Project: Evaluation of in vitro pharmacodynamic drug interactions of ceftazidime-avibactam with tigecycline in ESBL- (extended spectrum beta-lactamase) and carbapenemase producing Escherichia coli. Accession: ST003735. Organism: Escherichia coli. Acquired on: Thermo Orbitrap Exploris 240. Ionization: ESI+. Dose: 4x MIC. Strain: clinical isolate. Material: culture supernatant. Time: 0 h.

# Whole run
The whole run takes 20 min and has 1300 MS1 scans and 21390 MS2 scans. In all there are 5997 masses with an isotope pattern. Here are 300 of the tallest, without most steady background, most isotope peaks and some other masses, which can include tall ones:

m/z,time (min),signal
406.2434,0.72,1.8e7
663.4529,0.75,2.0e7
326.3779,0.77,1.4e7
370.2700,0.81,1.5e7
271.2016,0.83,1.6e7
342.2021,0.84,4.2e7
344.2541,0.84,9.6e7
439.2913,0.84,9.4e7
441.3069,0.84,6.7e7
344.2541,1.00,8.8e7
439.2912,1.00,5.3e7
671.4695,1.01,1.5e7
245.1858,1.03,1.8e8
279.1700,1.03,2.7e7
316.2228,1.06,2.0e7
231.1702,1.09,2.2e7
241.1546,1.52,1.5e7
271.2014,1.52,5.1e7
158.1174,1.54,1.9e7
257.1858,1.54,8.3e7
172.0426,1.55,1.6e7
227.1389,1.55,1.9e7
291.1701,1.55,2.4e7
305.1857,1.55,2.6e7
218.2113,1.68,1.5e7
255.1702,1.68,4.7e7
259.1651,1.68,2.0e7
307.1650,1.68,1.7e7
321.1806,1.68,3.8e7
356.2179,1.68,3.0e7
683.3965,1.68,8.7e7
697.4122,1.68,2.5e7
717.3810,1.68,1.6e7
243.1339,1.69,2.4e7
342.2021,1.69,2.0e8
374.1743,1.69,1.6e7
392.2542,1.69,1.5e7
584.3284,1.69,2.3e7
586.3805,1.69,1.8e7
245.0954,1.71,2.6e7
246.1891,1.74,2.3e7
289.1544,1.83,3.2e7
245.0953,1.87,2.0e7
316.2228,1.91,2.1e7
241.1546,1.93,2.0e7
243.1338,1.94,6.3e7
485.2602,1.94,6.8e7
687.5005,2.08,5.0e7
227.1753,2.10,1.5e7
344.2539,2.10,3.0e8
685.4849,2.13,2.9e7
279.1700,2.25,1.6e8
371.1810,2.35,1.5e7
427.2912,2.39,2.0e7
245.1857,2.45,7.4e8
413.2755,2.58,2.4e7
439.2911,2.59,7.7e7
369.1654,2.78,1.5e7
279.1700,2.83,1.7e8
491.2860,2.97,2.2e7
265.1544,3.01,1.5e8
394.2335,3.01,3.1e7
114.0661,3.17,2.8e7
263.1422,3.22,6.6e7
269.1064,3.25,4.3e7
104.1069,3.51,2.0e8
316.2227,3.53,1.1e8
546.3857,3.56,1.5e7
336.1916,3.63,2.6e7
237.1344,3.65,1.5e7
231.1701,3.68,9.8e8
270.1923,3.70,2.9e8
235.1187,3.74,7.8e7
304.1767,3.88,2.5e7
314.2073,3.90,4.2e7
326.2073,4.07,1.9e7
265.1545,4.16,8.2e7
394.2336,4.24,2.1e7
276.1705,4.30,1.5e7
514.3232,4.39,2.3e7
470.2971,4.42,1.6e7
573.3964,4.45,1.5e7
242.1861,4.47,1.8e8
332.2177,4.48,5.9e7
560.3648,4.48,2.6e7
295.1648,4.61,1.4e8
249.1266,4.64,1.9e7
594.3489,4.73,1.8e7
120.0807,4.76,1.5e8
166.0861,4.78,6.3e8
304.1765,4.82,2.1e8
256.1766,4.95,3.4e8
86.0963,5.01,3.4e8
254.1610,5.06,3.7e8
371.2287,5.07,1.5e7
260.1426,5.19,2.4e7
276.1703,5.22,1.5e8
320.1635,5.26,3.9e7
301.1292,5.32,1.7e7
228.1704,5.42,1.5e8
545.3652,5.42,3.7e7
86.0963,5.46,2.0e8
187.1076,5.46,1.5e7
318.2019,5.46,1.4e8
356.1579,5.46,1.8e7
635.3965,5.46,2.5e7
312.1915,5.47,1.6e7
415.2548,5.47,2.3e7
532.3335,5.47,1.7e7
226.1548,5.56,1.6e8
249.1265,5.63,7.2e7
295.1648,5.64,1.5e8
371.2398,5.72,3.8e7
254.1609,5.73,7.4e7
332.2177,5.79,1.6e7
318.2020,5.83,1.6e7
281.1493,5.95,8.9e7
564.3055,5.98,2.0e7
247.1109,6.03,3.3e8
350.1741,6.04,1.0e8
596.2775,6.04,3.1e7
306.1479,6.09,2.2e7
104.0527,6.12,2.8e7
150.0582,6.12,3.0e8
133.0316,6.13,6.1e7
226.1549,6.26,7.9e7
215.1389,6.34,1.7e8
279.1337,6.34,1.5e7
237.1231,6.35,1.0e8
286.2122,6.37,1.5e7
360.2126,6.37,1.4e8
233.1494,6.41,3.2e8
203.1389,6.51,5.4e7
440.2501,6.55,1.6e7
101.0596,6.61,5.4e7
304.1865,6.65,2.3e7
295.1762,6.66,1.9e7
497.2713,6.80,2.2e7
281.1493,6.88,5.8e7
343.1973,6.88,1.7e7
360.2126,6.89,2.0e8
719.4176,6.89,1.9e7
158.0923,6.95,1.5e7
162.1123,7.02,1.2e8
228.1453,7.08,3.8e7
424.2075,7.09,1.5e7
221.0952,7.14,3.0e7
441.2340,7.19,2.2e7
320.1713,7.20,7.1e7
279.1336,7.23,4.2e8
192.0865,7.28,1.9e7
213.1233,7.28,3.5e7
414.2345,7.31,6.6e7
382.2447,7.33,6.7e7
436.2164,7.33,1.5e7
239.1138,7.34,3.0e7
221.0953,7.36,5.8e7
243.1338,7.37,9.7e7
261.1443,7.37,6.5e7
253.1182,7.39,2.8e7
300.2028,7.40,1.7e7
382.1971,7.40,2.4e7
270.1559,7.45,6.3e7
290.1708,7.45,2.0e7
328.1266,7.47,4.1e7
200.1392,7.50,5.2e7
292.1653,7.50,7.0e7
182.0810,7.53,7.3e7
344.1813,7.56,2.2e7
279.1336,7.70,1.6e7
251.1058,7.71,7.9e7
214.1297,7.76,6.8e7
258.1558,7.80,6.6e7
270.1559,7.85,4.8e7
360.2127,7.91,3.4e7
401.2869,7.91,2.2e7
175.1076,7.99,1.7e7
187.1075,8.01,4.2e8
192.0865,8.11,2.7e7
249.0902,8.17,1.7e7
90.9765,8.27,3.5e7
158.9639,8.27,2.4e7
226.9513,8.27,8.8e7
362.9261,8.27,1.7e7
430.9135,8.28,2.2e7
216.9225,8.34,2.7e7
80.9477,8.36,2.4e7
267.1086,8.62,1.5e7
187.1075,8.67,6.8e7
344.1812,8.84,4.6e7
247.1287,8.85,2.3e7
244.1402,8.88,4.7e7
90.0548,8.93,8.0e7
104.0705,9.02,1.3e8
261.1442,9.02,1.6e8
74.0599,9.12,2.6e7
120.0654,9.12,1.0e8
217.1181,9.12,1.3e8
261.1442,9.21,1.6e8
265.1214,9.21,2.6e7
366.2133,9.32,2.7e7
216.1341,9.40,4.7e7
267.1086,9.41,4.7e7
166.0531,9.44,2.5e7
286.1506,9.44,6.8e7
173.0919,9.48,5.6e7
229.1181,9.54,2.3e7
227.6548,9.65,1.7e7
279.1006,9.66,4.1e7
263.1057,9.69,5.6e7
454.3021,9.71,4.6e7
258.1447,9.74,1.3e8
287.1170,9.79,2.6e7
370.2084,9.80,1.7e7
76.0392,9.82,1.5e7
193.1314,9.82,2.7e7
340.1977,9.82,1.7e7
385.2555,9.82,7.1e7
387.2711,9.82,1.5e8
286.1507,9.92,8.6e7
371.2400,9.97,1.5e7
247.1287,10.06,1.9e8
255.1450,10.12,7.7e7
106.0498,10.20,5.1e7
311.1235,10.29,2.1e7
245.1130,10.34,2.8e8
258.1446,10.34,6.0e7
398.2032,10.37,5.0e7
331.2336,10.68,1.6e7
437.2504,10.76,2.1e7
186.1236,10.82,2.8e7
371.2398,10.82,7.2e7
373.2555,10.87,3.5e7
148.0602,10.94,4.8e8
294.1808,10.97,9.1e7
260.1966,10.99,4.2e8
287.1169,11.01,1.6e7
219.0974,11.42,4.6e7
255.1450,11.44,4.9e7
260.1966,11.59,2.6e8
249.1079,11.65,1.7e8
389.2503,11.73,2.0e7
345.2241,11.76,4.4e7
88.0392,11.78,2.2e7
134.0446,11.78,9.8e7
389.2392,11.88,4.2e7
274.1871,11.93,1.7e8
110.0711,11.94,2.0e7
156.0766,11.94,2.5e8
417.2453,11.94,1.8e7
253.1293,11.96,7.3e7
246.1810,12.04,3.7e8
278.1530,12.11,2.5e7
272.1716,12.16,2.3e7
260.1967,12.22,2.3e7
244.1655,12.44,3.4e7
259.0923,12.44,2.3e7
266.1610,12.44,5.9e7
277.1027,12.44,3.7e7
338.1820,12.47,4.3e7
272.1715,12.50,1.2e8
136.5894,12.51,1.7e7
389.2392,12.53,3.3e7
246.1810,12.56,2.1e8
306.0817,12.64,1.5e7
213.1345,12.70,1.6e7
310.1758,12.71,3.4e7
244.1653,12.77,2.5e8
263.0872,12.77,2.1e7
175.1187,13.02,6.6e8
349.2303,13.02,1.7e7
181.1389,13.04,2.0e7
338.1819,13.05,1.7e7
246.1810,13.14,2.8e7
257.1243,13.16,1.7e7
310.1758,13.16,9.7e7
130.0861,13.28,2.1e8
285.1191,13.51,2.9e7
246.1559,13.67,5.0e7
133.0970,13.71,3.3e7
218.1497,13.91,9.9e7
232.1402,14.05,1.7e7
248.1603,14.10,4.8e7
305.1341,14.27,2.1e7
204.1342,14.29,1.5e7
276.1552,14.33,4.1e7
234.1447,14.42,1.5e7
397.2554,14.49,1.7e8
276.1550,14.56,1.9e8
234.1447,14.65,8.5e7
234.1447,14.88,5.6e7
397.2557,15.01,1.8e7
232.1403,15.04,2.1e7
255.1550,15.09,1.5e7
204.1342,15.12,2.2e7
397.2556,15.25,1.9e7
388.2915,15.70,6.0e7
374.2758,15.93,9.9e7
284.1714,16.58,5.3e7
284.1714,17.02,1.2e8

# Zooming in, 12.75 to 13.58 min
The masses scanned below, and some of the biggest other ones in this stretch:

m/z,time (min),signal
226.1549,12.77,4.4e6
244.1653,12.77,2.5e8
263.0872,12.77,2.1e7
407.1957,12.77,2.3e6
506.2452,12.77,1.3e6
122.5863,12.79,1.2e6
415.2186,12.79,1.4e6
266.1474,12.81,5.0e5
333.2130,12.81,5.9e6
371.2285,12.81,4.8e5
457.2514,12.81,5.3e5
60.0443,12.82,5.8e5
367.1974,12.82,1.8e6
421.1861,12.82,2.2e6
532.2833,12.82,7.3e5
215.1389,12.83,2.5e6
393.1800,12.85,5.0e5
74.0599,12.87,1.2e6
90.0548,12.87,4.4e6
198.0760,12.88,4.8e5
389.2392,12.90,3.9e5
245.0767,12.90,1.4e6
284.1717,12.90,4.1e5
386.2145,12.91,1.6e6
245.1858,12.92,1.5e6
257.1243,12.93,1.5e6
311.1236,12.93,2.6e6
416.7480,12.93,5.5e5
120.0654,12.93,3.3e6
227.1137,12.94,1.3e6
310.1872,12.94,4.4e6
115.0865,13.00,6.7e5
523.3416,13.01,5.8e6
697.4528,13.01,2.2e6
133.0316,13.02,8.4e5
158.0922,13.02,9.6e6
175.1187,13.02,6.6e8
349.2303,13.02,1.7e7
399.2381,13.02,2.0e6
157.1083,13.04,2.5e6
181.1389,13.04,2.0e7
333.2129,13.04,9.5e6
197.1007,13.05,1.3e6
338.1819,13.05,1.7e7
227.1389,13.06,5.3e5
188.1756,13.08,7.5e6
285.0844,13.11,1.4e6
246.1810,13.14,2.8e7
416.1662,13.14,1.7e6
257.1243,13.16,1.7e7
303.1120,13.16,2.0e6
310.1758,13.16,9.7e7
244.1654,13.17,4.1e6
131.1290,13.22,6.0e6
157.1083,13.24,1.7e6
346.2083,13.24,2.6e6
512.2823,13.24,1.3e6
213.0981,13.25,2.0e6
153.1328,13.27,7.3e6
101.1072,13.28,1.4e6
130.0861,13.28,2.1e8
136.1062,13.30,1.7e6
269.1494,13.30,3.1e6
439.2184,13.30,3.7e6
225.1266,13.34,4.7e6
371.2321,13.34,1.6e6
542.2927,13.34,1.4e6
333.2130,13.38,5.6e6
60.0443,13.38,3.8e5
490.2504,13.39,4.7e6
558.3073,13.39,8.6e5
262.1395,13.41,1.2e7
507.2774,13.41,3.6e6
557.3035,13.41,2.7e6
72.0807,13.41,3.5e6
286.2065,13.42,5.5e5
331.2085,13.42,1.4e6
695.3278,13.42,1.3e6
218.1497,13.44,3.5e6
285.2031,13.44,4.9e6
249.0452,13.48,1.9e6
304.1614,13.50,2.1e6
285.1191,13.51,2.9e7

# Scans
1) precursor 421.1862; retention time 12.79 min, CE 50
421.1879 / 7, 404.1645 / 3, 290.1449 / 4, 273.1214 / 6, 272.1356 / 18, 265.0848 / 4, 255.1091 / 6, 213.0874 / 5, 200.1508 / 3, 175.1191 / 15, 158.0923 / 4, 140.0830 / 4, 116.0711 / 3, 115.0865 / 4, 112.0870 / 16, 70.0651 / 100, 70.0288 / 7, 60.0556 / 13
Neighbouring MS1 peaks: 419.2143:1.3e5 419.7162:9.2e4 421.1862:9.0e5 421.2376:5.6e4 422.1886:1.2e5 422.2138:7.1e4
[M+H]+ of C15H28N6O6S; a weak lead is Arg-Asp-Met, CSCCC(NC(=O)C(CC(=O)O)NC(=O)C(N)CCCN=C(N)N)C(=O)O or something close to it. Confidence 0.58. Class: Polypeptides.
Peak assignments:
- m/z 70.0288 C3H4NO+
- m/z 70.0651 C4H8N+
- m/z 112.0870 C5H10N3+
- m/z 115.0865 C5H11N2O+
- m/z 175.1191 C6H15N4O2+
- m/z 255.1091 C10H15N4O4+
- m/z 272.1356 C10H18N5O4+
- m/z 290.1449 C10H20N5O5+
- m/z 421.1879 C15H29N6O6S+ precursor

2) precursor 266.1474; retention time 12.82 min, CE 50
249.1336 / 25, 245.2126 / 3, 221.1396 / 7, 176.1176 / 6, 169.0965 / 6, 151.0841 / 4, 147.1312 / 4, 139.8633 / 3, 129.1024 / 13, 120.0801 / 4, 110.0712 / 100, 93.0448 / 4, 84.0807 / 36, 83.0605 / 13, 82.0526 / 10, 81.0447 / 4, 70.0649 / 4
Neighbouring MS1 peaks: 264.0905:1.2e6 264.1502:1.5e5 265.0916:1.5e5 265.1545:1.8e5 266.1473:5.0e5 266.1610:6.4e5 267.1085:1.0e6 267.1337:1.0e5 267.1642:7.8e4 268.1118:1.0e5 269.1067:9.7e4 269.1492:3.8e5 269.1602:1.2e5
Likely formula C11H21N3O3 ([M+Na]+, ion C11H21N3NaO3+). Another ion of the same compound would help confirm this. Confidence 0.84. The spectrum may be mixed.
Peak assignments:
- m/z 83.0605 C4H7N2+
- m/z 84.0807 C5H10N+
- m/z 110.0712 C5H8N3+
- m/z 129.1024 C6H13N2O+
- m/z 151.0841 C6H12N2NaO+
- m/z 169.0965 C8H13N2O2+ (C3H8NNaO lost)
- m/z 176.1176 C10H14N3+

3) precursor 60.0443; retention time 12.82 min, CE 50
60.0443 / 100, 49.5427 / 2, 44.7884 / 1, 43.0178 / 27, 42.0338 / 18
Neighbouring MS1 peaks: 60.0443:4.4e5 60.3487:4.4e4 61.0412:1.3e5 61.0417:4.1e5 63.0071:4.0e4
The ion is C2H6NO+. Possibly formed in the source. Confidence 1.00.
Peak assignments:
- m/z 42.0338 C2H4N+ (H2O lost)
- m/z 43.0178 C2H3O+ (NH3 lost)
- m/z 60.0443 C2H6NO+ precursor

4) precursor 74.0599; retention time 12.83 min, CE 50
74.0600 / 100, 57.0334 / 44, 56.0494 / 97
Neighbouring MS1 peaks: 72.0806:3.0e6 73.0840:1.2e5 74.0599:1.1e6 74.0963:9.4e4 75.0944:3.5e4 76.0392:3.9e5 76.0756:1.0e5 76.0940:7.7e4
Likely formula C3H7NO ([M+H]+, ion C3H8NO+). Confidence 0.89.
Candidates for C3H7NO [M+H]+, with the chance of each:
- 39% Aminoacetone, CC(=O)CN
- 9% Propanamide, CCC(N)=O
- 3% 2-aminoprop-2-en-1-ol, C=C(N)CO
- 49% something else
Peak assignments:
- m/z 56.0494 C3H6N+ (H2O lost)
- m/z 57.0334 C3H5O+ (NH3 lost)
- m/z 74.0600 C3H8NO+ precursor

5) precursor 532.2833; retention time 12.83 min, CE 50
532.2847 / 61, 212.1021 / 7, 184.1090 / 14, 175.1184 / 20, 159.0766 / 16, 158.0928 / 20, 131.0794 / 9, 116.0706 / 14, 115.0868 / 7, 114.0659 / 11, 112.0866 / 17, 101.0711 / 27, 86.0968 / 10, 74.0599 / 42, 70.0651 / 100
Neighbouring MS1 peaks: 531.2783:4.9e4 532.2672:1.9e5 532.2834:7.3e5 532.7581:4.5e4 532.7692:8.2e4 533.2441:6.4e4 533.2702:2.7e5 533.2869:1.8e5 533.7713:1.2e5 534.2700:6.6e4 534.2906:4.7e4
Best ion formula, uncertain: C20H38N9O8+. Confidence 0.83.
Peak assignments:
- m/z 70.0651 C4H8N+
- m/z 74.0599 C3H8NO+
- m/z 86.0968 C5H12N+
- m/z 101.0711 C4H9N2O+
- m/z 112.0866 C5H10N3+
- m/z 114.0659 C4H8N3O+
- m/z 115.0868 C5H11N2O+
- m/z 116.0706 C5H10NO2+
- m/z 158.0928 C6H12N3O2+
- m/z 159.0766 C6H11N2O3+
- m/z 175.1184 C6H15N4O2+
- m/z 212.1021 C9H14N3O3+
- m/z 532.2847 C20H38N9O8+ precursor

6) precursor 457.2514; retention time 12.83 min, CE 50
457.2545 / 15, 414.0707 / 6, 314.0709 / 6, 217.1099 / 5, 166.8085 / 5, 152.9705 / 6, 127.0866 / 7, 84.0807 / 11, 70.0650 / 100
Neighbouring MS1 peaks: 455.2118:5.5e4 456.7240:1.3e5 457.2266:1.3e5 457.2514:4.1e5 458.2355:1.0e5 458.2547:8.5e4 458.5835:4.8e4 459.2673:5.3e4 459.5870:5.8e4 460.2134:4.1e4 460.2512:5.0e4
Best ion formula, uncertain: C18H33N8O6+. Confidence 0.58.
Peak assignments:
- m/z 70.0650 C4H8N+
- m/z 84.0807 C5H10N+
- m/z 127.0866 C6H11N2O+
- m/z 457.2545 C18H33N8O6+ precursor

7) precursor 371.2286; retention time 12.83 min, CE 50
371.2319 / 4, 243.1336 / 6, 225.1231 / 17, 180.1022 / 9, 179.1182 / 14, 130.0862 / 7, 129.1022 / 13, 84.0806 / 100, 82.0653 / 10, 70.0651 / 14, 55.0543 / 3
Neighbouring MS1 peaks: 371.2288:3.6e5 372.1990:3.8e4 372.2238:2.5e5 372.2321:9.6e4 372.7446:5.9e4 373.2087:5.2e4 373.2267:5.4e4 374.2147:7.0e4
Best ion formula, uncertain: C17H31N4O5+. Confidence 0.89.
Peak assignments:
- m/z 70.0651 C4H8N+
- m/z 82.0653 C5H8N+
- m/z 84.0806 C5H10N+
- m/z 129.1022 C6H13N2O+
- m/z 130.0862 C6H12NO2+
- m/z 179.1182 C10H15N2O+
- m/z 180.1022 C10H14NO2+
- m/z 225.1231 C11H17N2O3+
- m/z 243.1336 C11H19N2O4+
- m/z 371.2319 C17H31N4O5+ precursor

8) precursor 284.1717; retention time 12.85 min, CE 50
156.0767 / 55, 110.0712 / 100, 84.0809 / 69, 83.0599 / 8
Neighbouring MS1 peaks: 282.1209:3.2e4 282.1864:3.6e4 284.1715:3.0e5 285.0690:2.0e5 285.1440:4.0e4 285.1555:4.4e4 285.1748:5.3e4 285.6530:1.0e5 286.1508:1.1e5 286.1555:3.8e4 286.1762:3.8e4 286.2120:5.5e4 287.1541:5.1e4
[M+H]+ of C12H21N5O3; probably lysylhistidine, NCCCCC(N)C(=O)NC(Cc1cnc[nH]1)C(=O)O or a near isomer. Confidence 0.72.
Peak assignments:
- m/z 83.0599 C4H7N2+
- m/z 84.0809 C5H10N+
- m/z 110.0712 C5H8N3+
- m/z 156.0767 C6H10N3O2+

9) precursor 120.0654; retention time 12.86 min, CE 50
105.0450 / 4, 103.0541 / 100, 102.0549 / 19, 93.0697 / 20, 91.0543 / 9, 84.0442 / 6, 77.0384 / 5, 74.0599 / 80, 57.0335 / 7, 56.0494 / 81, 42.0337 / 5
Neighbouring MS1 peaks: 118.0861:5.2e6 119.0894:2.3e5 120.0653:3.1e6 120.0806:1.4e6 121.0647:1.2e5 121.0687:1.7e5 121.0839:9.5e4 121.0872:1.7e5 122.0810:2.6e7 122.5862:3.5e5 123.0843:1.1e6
The ion is C4H10NO3+. Confidence 1.00.
Peak assignments:
- m/z 42.0337 C2H4N+ (C2H6O3 lost)
- m/z 56.0494 C3H6N+ (CH2O2 + H2O lost)
- m/z 57.0335 C3H5O+ (CH5NO2 lost)
- m/z 74.0599 C3H8NO+ (CH2O2 lost)
- m/z 84.0442 C4H6NO+ (2 H2O lost)
- m/z 102.0549 C4H8NO2+ (H2O lost)

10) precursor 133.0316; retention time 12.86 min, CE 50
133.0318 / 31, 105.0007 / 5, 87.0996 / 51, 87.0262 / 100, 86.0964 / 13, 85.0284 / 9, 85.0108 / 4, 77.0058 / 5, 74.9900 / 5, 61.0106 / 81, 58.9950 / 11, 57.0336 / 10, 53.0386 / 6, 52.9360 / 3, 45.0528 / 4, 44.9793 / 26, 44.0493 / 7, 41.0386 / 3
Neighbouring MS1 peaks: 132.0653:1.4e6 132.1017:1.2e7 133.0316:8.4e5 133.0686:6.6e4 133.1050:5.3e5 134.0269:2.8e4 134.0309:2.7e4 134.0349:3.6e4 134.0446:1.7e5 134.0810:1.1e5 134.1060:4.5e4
Precursor loses CH2O2 to 87.0262. Fragments with one fitting formula: 85.0284 C4H5O2+, 57.0336 C3H5O+, 53.0386 C4H5+.

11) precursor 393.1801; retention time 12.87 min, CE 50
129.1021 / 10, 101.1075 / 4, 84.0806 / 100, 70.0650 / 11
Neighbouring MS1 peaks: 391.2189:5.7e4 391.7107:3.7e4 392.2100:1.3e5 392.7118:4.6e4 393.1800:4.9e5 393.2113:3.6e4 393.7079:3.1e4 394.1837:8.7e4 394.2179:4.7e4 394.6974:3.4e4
[M+H]+ of C15H28N4O6S; a weak lead is Lys-Met-Asp, CSCCC(NC(=O)C(N)CCCCN)C(=O)NC(CC(=O)O)C(=O)O or something close to it. Confidence 0.51.
Peak assignments:
- m/z 70.0650 C4H8N+
- m/z 84.0806 C5H10N+
- m/z 129.1021 C6H13N2O+

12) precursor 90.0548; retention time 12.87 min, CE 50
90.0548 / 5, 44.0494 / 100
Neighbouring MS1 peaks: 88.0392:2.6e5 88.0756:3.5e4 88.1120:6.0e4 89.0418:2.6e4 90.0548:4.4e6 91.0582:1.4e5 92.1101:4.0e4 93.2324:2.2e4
Tentatively Alanine, CC(N)C(=O)O (C3H7NO2, [M+H]+). Confidence 0.51.
Candidates for C3H7NO2 [M+H]+, with the chance of each:
- 51% Alanine, CC(N)C(=O)O
- 13% Sarcosine, CNCC(=O)O
- 36% something else
Peak assignments:
- m/z 44.0494 C2H6N+ (CH2O2 lost)
- m/z 90.0548 C3H8NO2+ precursor

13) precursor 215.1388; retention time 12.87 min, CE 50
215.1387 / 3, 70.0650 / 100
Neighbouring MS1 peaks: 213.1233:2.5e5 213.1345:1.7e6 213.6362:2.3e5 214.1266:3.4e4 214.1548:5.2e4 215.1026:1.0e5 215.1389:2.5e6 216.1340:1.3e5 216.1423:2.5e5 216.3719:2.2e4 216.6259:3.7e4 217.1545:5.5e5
[M+H]+ of C10H18N2O3; probably H-Pro-Val-OH, CC(C)C(NC(=O)C1CCCN1)C(=O)O or a near isomer. Confidence 0.78.
Peak assignments:
- m/z 70.0650 C4H8N+
- m/z 215.1387 C10H19N2O3+ precursor

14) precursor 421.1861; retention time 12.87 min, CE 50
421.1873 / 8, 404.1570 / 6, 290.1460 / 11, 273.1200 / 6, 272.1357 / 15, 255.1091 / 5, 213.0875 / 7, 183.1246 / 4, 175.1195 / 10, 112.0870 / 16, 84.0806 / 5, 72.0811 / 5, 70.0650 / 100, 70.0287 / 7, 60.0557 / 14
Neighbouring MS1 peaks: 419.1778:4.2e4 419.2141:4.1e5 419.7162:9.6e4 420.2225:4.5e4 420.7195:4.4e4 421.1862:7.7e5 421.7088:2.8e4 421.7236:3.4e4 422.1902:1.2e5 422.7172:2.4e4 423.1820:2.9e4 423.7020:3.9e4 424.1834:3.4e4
[M+H]+ of C15H28N6O6S; a weak lead is Arg-Asp-Met, CSCCC(NC(=O)C(CC(=O)O)NC(=O)C(N)CCCN=C(N)N)C(=O)O or something close to it. Confidence 0.59.
Peak assignments:
- m/z 70.0287 C3H4NO+
- m/z 70.0650 C4H8N+
- m/z 72.0811 C4H10N+
- m/z 84.0806 C5H10N+
- m/z 112.0870 C5H10N3+
- m/z 175.1195 C6H15N4O2+
- m/z 183.1246 C8H15N4O+
- m/z 255.1091 C10H15N4O4+
- m/z 272.1357 C10H18N5O4+
- m/z 273.1200 C10H17N4O5+
- m/z 290.1460 C10H20N5O5+
- m/z 421.1873 C15H29N6O6S+ precursor

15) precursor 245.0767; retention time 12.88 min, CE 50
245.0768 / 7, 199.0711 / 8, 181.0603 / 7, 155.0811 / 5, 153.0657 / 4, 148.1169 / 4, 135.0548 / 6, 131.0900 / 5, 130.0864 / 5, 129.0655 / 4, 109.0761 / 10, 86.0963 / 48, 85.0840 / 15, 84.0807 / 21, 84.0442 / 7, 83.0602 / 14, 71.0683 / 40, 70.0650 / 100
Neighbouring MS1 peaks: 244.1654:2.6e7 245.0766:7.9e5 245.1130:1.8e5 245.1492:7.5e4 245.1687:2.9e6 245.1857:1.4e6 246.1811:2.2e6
Likely formula C9H12N2O6 ([M+H]+, ion C9H13N2O6+). Confidence 0.79. The spectrum may be mixed.
Peak assignments:
- m/z 70.0650 C4H8N+
- m/z 83.0602 C4H7N2+
- m/z 84.0442 C4H6NO+
- m/z 84.0807 C5H10N+
- m/z 109.0761 C6H9N2+
- m/z 129.0655 C5H9N2O2+
- m/z 130.0864 C6H12NO2+
- m/z 135.0548 C7H7N2O+
- m/z 153.0657 C7H9N2O2+ (C2H4O4 lost)
- m/z 155.0811 C7H11N2O2+ (C2H2O4 lost)
- m/z 181.0603 C8H9N2O3+ (CH2O2 + H2O lost)
- m/z 199.0711 C8H11N2O4+ (CH2O2 lost)
- m/z 245.0768 C9H13N2O6+ precursor

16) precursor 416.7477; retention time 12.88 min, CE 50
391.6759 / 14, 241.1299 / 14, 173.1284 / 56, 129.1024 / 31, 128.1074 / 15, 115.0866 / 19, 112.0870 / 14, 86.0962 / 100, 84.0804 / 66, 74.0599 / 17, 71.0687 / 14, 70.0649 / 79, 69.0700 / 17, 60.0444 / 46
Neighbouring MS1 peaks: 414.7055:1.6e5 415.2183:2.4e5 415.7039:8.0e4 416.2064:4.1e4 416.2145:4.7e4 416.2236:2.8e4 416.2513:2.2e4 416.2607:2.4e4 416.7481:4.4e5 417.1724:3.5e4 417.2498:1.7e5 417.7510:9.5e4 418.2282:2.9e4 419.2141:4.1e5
Fragments with one fitting formula: 173.1284 C8H17N2O2+, 129.1024 C6H13N2O+, 115.0866 C5H11N2O+, 112.0870 C5H10N3+, 86.0962 C5H12N+, 84.0804 C5H10N+, 74.0599 C3H8NO+, 70.0649 C4H8N+, 69.0700 C5H9+, 60.0444 C2H6NO+. Often a marker: 86.0962 (leucine or isoleucine immonium), 84.0804 (lysine or pipecolate immonium), 70.0649 (proline immonium); isomers are possible.

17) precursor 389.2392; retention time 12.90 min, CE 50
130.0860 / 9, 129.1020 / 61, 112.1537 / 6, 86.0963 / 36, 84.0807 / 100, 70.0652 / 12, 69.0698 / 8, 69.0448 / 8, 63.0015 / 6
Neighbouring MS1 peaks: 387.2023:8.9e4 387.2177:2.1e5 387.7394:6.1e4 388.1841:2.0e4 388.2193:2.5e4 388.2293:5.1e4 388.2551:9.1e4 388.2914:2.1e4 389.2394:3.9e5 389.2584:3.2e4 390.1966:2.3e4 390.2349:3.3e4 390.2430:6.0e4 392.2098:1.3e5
[M+H]+ of C17H32N4O6; a weak lead is Lys-Ile-Glu, CCC(C)C(NC(=O)C(N)CCCCN)C(=O)NC(CCC(=O)O)C(=O)O or something close to it. Confidence 0.51.
Candidates for C17H32N4O6 [M+H]+, with the chance of each:
- 30% Lys-Ile-Glu, CCC(C)C(NC(=O)C(N)CCCCN)C(=O)NC(CCC(=O)O)C(=O)O
- 11% Lys-Leu-Glu, CC(C)CC(NC(=O)C(N)CCCCN)C(=O)NC(CCC(=O)O)C(=O)O
- 59% something else
Peak assignments:
- m/z 69.0448 C3H5N2+
- m/z 69.0698 C5H9+
- m/z 70.0652 C4H8N+
- m/z 84.0807 C5H10N+
- m/z 86.0963 C5H12N+
- m/z 129.1020 C6H13N2O+
- m/z 130.0860 C6H12NO2+

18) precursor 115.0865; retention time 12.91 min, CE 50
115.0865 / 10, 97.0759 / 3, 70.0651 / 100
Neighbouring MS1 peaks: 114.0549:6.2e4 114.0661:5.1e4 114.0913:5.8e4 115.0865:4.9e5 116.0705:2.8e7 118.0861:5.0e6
The ion is C5H11N2O+. Confidence 1.00.
Peak assignments:
- m/z 70.0651 C4H8N+ (CH3NO lost)
- m/z 115.0865 C5H11N2O+ precursor

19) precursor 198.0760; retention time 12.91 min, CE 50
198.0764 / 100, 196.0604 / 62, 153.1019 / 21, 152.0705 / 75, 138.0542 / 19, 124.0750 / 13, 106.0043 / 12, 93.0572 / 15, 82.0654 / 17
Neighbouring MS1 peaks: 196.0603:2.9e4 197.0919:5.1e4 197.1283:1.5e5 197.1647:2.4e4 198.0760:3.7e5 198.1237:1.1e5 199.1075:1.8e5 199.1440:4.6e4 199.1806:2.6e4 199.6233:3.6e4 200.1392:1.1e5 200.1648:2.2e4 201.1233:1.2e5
Likely formula C9H11NO4 ([M+H]+, ion C9H12NO4+). Confidence 0.72.
Peak assignments:
- m/z 82.0654 C5H8N+
- m/z 93.0572 C6H7N+•
- m/z 124.0750 C7H10NO+ (C2H2O3 lost)
- m/z 138.0542 C7H8NO2+ (C2H4O2 lost)
- m/z 152.0705 C8H10NO2+ (CH2O2 lost)
- m/z 198.0764 C9H12NO4+ precursor

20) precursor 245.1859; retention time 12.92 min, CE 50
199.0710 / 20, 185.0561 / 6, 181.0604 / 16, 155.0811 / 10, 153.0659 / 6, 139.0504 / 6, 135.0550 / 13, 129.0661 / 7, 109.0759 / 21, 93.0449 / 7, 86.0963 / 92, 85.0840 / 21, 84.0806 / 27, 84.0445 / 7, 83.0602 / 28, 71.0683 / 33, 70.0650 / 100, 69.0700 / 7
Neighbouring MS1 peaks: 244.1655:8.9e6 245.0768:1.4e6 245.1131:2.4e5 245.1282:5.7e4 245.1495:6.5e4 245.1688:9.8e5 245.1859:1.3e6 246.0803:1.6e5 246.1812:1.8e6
Likely formula C12H24N2O3 ([M+H]+, ion C12H25N2O3+). Confidence 0.77. The spectrum may be mixed.
Peak assignments:
- m/z 69.0700 C5H9+
- m/z 70.0650 C4H8N+
- m/z 83.0602 C4H7N2+
- m/z 84.0445 C4H6NO+
- m/z 84.0806 C5H10N+
- m/z 86.0963 C5H12N+
- m/z 93.0449 C5H5N2+
- m/z 109.0759 C6H9N2+
- m/z 129.0661 C5H9N2O2+

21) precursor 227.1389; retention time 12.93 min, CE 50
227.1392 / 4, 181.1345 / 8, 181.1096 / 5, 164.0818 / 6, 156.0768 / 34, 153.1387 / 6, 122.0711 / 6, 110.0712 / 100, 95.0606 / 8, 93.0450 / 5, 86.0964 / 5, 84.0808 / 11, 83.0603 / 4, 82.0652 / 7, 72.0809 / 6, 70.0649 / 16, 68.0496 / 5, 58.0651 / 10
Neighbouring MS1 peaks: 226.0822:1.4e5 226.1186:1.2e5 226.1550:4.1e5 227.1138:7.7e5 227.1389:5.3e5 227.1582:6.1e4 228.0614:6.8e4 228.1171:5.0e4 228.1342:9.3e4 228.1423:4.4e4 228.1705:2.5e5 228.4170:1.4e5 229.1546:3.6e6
Likely formula C11H18N2O3 ([M+H]+, ion C11H19N2O3+). The spectrum may be mixed.

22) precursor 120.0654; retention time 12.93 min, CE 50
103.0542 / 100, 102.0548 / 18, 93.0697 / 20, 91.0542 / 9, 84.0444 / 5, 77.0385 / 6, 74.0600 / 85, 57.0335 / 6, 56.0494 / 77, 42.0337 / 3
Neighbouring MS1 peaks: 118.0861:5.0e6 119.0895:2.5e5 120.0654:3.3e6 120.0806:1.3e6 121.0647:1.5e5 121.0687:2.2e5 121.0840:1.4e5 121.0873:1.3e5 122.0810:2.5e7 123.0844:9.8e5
The ion is C4H10NO3+. Confidence 1.00.
Peak assignments:
- m/z 56.0494 C3H6N+ (CH2O2 + H2O lost)
- m/z 57.0335 C3H5O+ (CH5NO2 lost)
- m/z 74.0600 C3H8NO+ (CH2O2 lost)
- m/z 84.0444 C4H6NO+ (2 H2O lost)
- m/z 102.0548 C4H8NO2+ (H2O lost)

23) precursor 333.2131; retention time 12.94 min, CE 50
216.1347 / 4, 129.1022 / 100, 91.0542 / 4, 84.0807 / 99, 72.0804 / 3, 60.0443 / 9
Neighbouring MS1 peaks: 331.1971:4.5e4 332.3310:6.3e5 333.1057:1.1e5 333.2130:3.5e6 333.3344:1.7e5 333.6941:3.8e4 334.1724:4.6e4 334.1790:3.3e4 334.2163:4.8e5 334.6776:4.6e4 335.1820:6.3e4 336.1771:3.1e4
[M+H]+ of C14H28N4O5; a weak lead is Ser-Lys-Val, CC(C)C(NC(=O)C(CCCCN)NC(=O)C(N)CO)C(=O)O or something close to it. Confidence 0.57.
Peak assignments:
- m/z 60.0443 C2H6NO+
- m/z 84.0807 C5H10N+
- m/z 91.0542 C7H7+
- m/z 129.1022 C6H13N2O+
- m/z 216.1347 C9H18N3O3+

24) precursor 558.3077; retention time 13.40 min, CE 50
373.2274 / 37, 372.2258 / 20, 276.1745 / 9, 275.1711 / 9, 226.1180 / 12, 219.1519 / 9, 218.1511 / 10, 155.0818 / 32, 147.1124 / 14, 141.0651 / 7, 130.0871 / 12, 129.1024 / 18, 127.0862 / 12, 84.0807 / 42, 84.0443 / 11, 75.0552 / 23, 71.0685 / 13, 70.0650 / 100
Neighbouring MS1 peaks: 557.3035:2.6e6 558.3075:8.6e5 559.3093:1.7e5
Likely formula C23H40N8O8 ([M+H]+, ion C23H41N8O8+). The selected precursor is its M+1 isotope peak. Confidence 0.90.

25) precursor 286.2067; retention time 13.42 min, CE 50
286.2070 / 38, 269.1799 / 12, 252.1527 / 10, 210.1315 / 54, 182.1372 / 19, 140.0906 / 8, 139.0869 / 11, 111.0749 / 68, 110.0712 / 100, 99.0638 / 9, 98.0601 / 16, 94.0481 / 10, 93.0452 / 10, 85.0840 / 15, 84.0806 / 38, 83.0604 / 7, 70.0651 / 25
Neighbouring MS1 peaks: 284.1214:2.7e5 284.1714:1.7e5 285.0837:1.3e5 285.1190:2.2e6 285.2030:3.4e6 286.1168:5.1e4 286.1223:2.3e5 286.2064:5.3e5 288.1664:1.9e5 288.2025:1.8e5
Precursor loses NH3 to 269.1799. Fragments with one fitting formula: 110.0712 C5H8N3+, 84.0806 C5H10N+, 83.0604 C4H7N2+, 70.0651 C4H8N+. Often a marker: 110.0712 (histidine immonium), 84.0806 (lysine or pipecolate immonium), 70.0651 (proline immonium); isomers are possible.

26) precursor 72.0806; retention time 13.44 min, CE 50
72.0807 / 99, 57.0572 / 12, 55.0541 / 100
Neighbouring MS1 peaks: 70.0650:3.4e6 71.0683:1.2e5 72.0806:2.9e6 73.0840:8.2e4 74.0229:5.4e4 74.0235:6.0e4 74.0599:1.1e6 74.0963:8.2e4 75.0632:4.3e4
The ion is C4H10N+. Possibly formed in the source. Confidence 1.00.
Peak assignments:
- m/z 55.0541 C4H7+ (NH3 lost)
- m/z 72.0807 C4H10N+ precursor

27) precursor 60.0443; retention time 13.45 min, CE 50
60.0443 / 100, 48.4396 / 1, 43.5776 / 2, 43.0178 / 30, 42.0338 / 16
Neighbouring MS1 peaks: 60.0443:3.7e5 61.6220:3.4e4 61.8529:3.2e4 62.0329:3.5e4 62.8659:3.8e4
The ion is C2H6NO+. Possibly formed in the source. Confidence 1.00.
Peak assignments:
- m/z 42.0338 C2H4N+ (H2O lost)
- m/z 43.0178 C2H3O+ (NH3 lost)
- m/z 60.0443 C2H6NO+ precursor

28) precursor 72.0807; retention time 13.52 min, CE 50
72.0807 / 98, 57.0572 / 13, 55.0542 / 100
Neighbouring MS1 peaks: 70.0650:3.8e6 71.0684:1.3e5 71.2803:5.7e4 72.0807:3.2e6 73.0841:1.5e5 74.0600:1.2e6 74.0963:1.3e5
The ion is C4H10N+. Possibly formed in the source. Confidence 1.00.
Peak assignments:
- m/z 55.0542 C4H7+ (NH3 lost)
- m/z 72.0807 C4H10N+ precursor

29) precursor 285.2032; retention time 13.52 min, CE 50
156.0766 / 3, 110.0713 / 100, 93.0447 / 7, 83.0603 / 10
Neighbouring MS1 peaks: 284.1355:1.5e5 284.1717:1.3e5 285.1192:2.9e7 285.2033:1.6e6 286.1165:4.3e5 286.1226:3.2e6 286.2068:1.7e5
Formula candidates: C12H25N6O2+, score 0.58. If right, neutral C12H24N6O2, [M+H]+. If C12H25N6O2+: peaks explained: 110.0713 C5H8N3+, 93.0447 C5H5N2+, 83.0603 C4H7N2+. The spectrum may be mixed.

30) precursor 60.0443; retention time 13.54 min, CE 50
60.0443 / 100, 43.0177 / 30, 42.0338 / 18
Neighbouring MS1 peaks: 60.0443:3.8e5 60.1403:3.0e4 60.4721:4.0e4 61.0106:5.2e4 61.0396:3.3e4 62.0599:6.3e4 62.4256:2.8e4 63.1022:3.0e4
The ion is C2H6NO+. Possibly formed in the source. Confidence 0.99.
Peak assignments:
- m/z 42.0338 C2H4N+ (H2O lost)
- m/z 43.0177 C2H3O+ (NH3 lost)
- m/z 60.0443 C2H6NO+ precursor

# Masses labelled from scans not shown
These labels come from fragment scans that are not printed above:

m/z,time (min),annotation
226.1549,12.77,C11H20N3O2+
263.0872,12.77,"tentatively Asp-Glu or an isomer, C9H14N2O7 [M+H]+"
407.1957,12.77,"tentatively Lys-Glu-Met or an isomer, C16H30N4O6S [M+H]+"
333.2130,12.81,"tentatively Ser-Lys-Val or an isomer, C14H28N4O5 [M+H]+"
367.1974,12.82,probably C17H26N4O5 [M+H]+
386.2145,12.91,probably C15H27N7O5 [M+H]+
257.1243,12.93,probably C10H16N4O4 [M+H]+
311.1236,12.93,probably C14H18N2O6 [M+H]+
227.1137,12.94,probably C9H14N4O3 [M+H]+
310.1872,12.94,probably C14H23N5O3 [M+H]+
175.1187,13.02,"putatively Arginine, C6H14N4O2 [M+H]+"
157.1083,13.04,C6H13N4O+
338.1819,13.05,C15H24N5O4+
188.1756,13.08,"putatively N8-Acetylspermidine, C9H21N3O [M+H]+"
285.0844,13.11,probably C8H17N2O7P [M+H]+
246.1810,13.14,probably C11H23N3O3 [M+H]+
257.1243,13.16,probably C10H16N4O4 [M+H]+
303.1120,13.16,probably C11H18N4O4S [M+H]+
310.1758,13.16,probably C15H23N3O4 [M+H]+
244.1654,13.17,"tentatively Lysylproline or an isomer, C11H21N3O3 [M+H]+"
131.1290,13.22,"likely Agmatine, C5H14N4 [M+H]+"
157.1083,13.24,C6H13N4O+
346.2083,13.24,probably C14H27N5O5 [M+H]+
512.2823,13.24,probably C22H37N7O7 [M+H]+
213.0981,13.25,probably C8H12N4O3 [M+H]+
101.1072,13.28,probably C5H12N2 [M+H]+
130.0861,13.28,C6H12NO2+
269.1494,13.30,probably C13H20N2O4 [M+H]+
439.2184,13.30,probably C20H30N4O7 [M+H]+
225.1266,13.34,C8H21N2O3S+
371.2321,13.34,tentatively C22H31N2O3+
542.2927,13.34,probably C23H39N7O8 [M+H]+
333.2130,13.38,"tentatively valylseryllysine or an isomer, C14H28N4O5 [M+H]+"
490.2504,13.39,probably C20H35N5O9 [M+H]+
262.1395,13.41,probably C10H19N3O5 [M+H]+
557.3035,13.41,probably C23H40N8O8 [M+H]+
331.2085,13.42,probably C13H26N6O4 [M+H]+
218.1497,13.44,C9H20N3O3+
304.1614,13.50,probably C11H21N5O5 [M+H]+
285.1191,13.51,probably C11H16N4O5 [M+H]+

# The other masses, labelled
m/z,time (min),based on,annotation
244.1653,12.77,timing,probably [M+H]+ of the molecule that gives 266.1474 (C11H21N3O3)
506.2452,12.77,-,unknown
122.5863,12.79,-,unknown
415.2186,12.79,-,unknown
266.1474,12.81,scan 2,probably C11H21N3O3 [M+Na]+ (the spectrum may be mixed)
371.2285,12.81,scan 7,tentatively C17H31N4O5+
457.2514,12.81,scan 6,tentatively C18H33N8O6+
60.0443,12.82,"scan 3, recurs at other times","C2H6NO+ (perhaps background, or a peak's tail)"
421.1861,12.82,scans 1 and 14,"tentatively Arg-Asp-Met or an isomer, C15H28N6O6S [M+H]+"
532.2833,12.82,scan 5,tentatively C20H38N9O8+
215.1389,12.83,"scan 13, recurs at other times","likely H-Pro-Val-OH or an isomer, C10H18N2O3 [M+H]+ (perhaps background, or a peak's tail)"
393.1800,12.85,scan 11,"tentatively Lys-Met-Asp or an isomer, C15H28N4O6S [M+H]+"
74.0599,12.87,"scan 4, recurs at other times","probably C3H7NO [M+H]+ (perhaps background, or a peak's tail)"
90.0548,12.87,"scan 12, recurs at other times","tentatively Alanine, C3H7NO2 [M+H]+ (perhaps background, or a peak's tail)"
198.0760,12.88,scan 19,probably C9H11NO4 [M+H]+
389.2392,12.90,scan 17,"tentatively Lys-Ile-Glu or an isomer, C17H32N4O6 [M+H]+"
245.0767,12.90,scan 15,probably C9H12N2O6 [M+H]+ (the spectrum may be mixed)
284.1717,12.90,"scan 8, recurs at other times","likely lysylhistidine or an isomer, C12H21N5O3 [M+H]+ (perhaps background, or a peak's tail)"
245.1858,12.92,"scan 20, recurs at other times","probably C12H24N2O3 [M+H]+ (the spectrum may be mixed) (perhaps background, or a peak's tail)"
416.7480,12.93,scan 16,unknown
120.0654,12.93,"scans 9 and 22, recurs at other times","C4H10NO3+ (perhaps background, or a peak's tail)"
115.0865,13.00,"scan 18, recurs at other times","C5H11N2O+ (perhaps background, or a peak's tail)"
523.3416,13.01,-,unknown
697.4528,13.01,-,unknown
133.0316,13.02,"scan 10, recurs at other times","unknown (perhaps background, or a peak's tail)"
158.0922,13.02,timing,probably [M+H-NH3]+ of the molecule that gives 175.1187 (putatively Arginine)
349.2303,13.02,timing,probably [2M+H]+ of the molecule that gives 175.1187 (putatively Arginine)
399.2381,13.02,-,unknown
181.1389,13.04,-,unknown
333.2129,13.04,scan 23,"tentatively Ser-Lys-Val or an isomer, C14H28N4O5 [M+H]+"
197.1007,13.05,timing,probably [M+Na]+ of the molecule that gives 175.1187 (putatively Arginine)
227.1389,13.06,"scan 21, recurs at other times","probably C11H18N2O3 [M+H]+ (the spectrum may be mixed) (perhaps background, or a peak's tail)"
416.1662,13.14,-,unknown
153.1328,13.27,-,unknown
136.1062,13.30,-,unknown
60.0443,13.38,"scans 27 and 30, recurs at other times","C2H6NO+ (perhaps background, or a peak's tail)"
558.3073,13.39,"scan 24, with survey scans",probably an isotope peak of 557.3035
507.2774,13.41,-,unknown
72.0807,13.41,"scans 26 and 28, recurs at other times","C4H10N+ (perhaps background, or a peak's tail)"
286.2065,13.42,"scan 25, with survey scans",probably an isotope peak of 285.2031
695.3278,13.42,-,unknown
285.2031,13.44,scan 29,unknown
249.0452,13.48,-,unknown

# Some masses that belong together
- At 12.81 min, 2 masses probably come from one molecule, C11H21N3O3: 266.1474 [M+Na]+ and 244.1653 [M+H]+.
- At 13.02 min, 4 masses probably come from one molecule, putatively Arginine (C6H14N4O2): 175.1187 [M+H]+, 197.1007 [M+Na]+, 349.2303 [2M+H]+ and 158.0922 [M+H-NH3]+.